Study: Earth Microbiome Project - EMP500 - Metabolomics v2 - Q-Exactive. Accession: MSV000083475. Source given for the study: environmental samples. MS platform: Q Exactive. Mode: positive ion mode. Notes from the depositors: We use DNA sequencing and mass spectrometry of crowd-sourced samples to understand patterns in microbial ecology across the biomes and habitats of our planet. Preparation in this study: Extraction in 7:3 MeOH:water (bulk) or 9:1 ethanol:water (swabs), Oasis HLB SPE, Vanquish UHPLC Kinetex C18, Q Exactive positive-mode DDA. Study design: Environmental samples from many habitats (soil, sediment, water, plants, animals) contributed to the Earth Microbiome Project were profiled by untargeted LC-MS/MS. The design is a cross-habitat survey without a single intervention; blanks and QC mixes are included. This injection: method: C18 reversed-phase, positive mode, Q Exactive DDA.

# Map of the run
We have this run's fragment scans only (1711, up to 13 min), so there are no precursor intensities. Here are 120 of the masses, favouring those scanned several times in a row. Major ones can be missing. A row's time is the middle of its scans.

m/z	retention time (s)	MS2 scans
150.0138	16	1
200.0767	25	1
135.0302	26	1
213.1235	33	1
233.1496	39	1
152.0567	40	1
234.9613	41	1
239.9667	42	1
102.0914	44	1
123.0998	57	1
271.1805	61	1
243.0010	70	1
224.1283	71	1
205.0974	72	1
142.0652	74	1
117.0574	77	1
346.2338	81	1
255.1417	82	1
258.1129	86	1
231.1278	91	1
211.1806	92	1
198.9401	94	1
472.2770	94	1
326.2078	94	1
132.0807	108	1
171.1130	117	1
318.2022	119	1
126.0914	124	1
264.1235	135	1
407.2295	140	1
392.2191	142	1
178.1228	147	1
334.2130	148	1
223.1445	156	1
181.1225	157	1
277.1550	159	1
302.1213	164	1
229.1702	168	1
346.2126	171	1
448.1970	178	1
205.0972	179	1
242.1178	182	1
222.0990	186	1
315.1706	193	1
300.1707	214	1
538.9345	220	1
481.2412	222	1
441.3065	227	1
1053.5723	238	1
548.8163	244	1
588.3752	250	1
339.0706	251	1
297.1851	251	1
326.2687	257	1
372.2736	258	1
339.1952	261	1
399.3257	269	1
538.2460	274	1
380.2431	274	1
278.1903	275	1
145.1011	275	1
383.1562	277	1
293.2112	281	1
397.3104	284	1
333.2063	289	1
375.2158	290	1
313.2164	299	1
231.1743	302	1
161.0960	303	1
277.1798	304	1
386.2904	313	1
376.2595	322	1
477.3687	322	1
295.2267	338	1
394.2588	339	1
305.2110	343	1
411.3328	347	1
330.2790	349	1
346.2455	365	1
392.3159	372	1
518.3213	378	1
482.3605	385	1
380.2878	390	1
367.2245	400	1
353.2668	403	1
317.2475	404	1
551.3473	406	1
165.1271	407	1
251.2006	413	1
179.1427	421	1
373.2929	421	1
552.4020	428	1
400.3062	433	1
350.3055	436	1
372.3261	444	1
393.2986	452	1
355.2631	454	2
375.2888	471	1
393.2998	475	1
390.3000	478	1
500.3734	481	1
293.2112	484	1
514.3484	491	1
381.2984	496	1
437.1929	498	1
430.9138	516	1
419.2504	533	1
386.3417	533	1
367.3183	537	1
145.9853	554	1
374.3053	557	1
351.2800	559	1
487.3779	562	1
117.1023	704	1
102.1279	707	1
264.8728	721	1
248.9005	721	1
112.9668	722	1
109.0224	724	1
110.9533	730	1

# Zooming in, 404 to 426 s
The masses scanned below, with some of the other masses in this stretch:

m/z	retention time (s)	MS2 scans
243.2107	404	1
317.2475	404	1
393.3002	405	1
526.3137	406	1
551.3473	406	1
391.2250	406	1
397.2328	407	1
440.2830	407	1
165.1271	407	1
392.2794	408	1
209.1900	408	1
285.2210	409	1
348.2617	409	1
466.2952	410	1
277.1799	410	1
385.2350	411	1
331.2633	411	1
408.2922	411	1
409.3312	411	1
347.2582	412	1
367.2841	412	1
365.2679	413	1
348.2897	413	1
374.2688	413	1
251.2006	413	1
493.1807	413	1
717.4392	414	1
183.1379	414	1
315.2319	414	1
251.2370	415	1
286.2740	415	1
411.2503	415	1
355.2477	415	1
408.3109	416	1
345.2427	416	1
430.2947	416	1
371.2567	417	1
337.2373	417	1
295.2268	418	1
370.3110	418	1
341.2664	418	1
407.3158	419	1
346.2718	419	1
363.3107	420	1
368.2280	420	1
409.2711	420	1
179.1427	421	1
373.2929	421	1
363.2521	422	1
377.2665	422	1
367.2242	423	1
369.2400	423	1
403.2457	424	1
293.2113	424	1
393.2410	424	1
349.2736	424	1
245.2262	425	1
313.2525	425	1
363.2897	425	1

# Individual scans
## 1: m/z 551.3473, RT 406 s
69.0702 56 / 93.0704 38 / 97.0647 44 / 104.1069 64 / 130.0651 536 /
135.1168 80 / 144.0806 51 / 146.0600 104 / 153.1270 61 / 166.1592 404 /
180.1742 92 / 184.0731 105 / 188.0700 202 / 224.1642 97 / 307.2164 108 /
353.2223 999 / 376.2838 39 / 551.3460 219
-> Best ion formula, uncertain: C33H47N2O5+.

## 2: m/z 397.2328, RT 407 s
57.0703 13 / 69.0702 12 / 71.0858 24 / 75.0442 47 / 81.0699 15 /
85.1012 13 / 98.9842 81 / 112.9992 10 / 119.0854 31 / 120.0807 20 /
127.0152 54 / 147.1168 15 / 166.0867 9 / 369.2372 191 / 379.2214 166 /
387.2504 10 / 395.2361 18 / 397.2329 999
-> Losses from the precursor: H2O to 379.2214, CO to 369.2372. Small ions: 120.0807 C8H10N+, 119.0854 C9H11+, 81.0699 C6H9+, 75.0442 C3H7O2+, 71.0858 C5H11+. Formula: undetermined. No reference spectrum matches.

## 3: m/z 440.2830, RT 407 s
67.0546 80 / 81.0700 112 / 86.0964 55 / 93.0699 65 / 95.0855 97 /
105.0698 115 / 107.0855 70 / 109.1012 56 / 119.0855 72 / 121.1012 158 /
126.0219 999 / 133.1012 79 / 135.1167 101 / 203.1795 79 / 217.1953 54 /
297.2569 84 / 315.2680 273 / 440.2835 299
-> Tentatively the lipid FA 22:4 amide of taurine (C24H41NO4S, [M+H]+).

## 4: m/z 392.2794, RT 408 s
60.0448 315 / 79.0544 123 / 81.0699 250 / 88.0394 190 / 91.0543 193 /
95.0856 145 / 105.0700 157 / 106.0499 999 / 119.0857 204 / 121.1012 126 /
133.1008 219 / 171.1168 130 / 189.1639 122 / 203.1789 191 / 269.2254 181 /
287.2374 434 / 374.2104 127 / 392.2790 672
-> Tentatively the lipid FA 20:4 amide of serine (C23H37NO4, [M+H]+).

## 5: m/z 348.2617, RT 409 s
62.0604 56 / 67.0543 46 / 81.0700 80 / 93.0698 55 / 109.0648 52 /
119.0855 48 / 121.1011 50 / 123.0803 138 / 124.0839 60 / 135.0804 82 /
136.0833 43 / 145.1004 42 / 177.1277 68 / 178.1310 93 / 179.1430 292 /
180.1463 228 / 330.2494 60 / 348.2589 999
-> Composition C22H35O3+; not identified further. The selected precursor is its M+1 isotope peak.

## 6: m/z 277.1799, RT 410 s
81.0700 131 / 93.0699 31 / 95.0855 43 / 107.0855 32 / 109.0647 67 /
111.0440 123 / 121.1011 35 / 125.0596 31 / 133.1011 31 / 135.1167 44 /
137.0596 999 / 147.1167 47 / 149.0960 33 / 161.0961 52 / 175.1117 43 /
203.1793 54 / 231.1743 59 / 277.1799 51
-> Composition C17H25O3+; not identified further.

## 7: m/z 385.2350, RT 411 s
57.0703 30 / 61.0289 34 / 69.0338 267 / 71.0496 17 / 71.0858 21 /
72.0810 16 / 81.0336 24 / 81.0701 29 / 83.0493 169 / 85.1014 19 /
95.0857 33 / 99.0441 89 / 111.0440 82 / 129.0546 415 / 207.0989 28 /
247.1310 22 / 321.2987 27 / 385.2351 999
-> Best ion formula, uncertain: C22H34NaO4+.

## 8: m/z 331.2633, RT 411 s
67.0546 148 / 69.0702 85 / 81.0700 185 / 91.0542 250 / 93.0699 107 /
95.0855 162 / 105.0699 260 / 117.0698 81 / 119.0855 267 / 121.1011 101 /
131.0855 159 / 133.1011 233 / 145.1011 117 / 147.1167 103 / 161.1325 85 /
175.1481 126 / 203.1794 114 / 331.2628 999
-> Composition C22H35O2+; not identified further.

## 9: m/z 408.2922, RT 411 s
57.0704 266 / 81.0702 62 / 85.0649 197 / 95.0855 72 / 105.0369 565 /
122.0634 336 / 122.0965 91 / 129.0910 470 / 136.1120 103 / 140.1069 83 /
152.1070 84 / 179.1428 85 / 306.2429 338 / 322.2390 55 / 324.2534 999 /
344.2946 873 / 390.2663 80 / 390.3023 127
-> Small ions: 152.1070 C9H14NO+, 136.1120 C9H14N+, 129.0910 C7H13O2+, 122.0965 C8H12N+, 85.0649 C5H9O+. Formula: undetermined. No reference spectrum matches.

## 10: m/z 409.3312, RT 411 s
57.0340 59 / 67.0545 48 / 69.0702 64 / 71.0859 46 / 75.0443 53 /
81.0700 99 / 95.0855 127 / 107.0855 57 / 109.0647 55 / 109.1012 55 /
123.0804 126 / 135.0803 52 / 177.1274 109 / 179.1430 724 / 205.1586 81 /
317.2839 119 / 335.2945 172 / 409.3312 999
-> Likely the lipid MG 22:3 (C25H44O4, [M+H]+).

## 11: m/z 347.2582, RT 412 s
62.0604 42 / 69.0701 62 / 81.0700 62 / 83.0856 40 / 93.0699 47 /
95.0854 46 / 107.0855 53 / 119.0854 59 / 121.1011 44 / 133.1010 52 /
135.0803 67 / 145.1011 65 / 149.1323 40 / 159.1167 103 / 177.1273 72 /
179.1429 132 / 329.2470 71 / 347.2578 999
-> Composition C22H35O3+; not identified further.

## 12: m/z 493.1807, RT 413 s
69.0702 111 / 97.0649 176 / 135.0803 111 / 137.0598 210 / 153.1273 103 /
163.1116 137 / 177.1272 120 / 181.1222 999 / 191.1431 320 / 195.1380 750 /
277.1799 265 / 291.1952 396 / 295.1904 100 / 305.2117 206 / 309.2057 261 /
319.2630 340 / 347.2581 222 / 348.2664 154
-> Small ions: 163.1116 C11H15O+, 137.0598 C8H9O2+, 135.0803 C9H11O+, 97.0649 C6H9O+, 69.0702 C5H9+. Formula: undetermined. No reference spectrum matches.

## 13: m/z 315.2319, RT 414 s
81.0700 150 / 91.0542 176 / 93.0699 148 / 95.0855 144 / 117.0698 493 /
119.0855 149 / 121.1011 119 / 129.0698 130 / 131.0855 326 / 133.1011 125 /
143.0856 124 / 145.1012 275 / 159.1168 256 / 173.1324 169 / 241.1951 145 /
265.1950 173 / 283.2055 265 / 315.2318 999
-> Losses from the precursor: CH4O to 283.2055. Tentatively the lipid FA 20:5;O methyl ester (C21H32O3, [M+H-H2O]+).

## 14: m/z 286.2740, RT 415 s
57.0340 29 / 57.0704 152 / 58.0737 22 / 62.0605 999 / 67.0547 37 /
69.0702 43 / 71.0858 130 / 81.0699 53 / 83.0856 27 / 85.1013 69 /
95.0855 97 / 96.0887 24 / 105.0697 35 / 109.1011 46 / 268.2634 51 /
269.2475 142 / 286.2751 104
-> [M+H]+ of Pentadecanoyl Ethanolamide (C17H35NO2); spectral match. CCCCCCCCCCCCCCC(=O)NCCO Lipid shorthand: NAE 15:0. Branching and double-bond position are not determined by this spectrum.

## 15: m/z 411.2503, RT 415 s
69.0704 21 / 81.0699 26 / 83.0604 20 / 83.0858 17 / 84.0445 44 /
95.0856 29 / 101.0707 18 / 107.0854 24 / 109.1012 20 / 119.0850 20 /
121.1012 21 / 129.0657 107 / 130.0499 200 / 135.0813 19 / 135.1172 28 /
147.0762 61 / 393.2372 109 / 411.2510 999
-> Composition C24H36NaO4+; not identified further. Another ion of the same compound would help confirm this.

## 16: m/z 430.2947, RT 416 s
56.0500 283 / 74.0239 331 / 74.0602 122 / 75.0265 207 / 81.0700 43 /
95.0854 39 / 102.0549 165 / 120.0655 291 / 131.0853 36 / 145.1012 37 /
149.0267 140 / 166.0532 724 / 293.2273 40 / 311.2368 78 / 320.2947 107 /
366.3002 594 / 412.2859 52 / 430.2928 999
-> Small ions: 120.0655 C4H10NO3+, 102.0549 C4H8NO2+, 74.0602 C3H8NO+, 74.0239 C2H4NO2+, 56.0500 C3H6N+. Formula: undetermined. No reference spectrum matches.

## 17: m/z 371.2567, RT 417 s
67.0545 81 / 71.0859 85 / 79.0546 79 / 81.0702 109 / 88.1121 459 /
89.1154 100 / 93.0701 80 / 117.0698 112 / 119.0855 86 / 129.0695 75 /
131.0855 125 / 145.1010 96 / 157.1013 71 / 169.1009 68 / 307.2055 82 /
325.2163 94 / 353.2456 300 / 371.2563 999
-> Losses from the precursor: H2O to 353.2456. Best ion formula, uncertain: C22H36NaO3+. This scan alone may not settle the call.

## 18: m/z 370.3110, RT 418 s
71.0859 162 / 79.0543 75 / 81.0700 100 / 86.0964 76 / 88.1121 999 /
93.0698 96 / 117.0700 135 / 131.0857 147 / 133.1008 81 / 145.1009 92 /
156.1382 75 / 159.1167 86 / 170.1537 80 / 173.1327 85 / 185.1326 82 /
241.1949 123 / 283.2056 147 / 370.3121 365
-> Small ions: 131.0857 C10H11+, 117.0700 C9H9+, 88.1121 C5H14N+, 81.0700 C6H9+, 71.0859 C5H11+. Formula candidates: C25H40NO+, score 0.83. Top candidate: [M+H]+ of C25H39NO. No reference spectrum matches.

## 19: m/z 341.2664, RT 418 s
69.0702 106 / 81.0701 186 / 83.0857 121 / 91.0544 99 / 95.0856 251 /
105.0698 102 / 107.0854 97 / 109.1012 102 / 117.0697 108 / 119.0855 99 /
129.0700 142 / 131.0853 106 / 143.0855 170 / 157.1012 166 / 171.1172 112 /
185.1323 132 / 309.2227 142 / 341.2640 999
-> Small ions: 129.0700 C10H9+, 117.0697 C9H9+, 95.0856 C7H11+, 83.0857 C6H11+, 81.0701 C6H9+. Formula candidates: C18H38NaO4+, score 0.09. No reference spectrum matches.

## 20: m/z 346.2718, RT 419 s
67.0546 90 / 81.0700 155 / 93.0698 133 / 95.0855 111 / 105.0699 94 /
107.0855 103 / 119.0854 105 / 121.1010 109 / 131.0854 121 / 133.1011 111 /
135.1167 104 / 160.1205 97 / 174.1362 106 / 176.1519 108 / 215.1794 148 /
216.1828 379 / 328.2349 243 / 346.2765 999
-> Small ions: 133.1011 C10H13+, 131.0854 C10H11+, 95.0855 C7H11+, 93.0698 C7H9+, 81.0700 C6H9+. Formula: undetermined. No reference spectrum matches.

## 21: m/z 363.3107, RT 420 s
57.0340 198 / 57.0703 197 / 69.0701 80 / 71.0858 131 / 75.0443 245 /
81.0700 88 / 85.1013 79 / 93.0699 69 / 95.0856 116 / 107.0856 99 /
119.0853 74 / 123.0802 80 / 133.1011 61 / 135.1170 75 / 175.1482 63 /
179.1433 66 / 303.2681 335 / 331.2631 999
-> Composition C20H43O5+; not identified further. This scan alone may not settle the call. Much of the strong signal is not assigned to this ion.

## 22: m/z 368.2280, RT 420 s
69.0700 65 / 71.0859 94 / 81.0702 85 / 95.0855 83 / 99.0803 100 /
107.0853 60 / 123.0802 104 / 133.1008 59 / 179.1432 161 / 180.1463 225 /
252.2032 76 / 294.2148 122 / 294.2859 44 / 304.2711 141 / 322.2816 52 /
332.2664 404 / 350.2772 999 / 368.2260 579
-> Small ions: 123.0802 C8H11O+, 99.0803 C6H11O+, 95.0855 C7H11+, 81.0702 C6H9+, 71.0859 C5H11+. Formula: undetermined. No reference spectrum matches.

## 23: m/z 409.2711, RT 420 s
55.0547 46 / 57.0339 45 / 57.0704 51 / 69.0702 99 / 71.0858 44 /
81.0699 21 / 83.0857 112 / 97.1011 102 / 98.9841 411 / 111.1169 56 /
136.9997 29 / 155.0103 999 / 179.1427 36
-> Ion C20H42O6P+, likely [M+H]+ of C20H41O6P; structure open.

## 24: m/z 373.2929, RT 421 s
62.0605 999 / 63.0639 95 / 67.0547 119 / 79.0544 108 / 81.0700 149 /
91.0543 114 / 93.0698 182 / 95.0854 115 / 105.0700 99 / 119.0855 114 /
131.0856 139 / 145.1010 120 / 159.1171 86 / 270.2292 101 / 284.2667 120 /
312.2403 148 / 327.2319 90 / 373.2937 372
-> Tentatively the lipid NAE 22:6 (C24H37NO2, [M+H]+). The selected precursor is its M+1 isotope peak.

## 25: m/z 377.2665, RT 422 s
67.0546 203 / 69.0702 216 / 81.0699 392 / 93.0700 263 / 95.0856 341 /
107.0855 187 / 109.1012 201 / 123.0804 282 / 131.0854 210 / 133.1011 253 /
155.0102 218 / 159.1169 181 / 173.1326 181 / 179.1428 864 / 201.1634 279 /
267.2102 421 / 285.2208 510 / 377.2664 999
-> Best ion formula, uncertain: C21H38NaO4+. Another ion of the same compound would help confirm this.

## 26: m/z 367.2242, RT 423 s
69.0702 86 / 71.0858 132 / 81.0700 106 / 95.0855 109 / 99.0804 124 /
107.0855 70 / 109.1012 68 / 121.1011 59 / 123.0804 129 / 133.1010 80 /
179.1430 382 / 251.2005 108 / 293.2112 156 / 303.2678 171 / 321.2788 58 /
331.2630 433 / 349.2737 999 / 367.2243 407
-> Small ions: 123.0804 C8H11O+, 99.0804 C6H11O+, 95.0855 C7H11+, 81.0700 C6H9+, 71.0858 C5H11+. Formula: undetermined. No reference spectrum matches.

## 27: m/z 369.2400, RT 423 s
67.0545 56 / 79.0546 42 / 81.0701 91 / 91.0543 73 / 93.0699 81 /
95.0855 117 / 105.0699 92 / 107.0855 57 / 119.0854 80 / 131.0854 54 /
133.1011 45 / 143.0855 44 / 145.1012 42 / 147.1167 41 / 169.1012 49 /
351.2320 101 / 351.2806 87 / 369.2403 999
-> Ion C22H34NaO3+, likely [M+Na]+ of C22H34O3; structure open.

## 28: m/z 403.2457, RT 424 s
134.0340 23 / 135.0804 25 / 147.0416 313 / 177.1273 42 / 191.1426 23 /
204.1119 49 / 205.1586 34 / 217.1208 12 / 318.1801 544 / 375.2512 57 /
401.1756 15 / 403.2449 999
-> Losses from the precursor: CO to 375.2512. Best ion formula, uncertain: C22H36NaO5+. Another ion of the same compound would help confirm this.

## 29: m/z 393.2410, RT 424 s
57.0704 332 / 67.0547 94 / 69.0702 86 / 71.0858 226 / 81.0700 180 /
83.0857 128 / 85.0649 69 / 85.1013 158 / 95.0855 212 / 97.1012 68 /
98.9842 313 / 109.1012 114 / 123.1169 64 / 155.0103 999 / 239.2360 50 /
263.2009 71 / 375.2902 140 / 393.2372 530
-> Small ions: 95.0855 C7H11+, 85.1013 C6H13+, 81.0700 C6H9+, 71.0858 C5H11+, 57.0704 C4H9+. Formula candidates: C19H38O6P+, score 0.10. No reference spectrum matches.

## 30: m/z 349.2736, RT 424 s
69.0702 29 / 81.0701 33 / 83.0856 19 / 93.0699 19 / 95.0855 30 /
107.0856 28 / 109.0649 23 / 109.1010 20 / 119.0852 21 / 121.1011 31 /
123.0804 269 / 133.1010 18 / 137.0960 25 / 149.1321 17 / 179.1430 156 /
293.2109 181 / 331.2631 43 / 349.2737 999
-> Composition C22H37O3+; not identified further.

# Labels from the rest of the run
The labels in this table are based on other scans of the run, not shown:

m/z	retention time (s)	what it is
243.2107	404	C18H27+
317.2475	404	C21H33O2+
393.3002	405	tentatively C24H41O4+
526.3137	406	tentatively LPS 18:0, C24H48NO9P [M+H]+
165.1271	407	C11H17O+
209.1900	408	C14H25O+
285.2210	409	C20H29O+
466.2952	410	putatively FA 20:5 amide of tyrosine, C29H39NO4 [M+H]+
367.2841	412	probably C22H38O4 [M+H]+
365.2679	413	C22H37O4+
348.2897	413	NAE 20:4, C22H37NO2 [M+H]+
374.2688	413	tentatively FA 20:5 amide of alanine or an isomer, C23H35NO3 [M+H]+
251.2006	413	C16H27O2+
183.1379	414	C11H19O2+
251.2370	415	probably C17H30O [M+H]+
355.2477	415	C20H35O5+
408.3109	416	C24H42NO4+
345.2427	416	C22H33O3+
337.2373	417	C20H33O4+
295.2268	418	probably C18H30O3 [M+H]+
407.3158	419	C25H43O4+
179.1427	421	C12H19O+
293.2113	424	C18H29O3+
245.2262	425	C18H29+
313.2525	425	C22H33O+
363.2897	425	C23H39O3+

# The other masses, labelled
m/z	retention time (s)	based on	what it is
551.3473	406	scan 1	tentatively C33H47N2O5+
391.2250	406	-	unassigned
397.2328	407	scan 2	unassigned
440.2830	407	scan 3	tentatively FA 22:4 amide of taurine, C24H41NO4S [M+H]+
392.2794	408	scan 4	tentatively FA 20:4 amide of serine, C23H37NO4 [M+H]+
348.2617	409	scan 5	perhaps an isotope peak of C22H35O3+
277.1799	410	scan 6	C17H25O3+
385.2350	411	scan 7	tentatively C22H34NaO4+
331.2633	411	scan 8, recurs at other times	C22H35O2+ (perhaps background, or a peak's tail)
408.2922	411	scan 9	unassigned
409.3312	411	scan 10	likely MG 22:3, C25H44O4 [M+H]+
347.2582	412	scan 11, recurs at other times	C22H35O3+ (perhaps background, or a peak's tail)
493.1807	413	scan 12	unassigned
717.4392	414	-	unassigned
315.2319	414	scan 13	tentatively FA 20:5;O methyl ester, C21H32O3 [M+H-H2O]+
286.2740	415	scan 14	putatively Pentadecanoyl Ethanolamide or an isomer, C17H35NO2 [M+H]+
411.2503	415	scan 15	probably C24H36NaO4+
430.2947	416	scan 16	unassigned
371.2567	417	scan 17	tentatively C22H36NaO3+
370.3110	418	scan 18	unassigned
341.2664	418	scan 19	unassigned
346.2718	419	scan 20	unassigned
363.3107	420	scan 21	probably C20H43O5+ (the spectrum may be mixed)
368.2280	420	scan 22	unassigned
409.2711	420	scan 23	probably C20H41O6P [M+H]+
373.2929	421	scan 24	perhaps an isotope peak of C24H38NO2+
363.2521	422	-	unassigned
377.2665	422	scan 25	tentatively C21H38NaO4+
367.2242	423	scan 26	unassigned
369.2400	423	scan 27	probably C22H34O3 [M+Na]+
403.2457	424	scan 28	tentatively C22H36NaO5+
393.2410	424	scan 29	unassigned
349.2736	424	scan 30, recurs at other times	C22H37O3+ (perhaps background, or a peak's tail)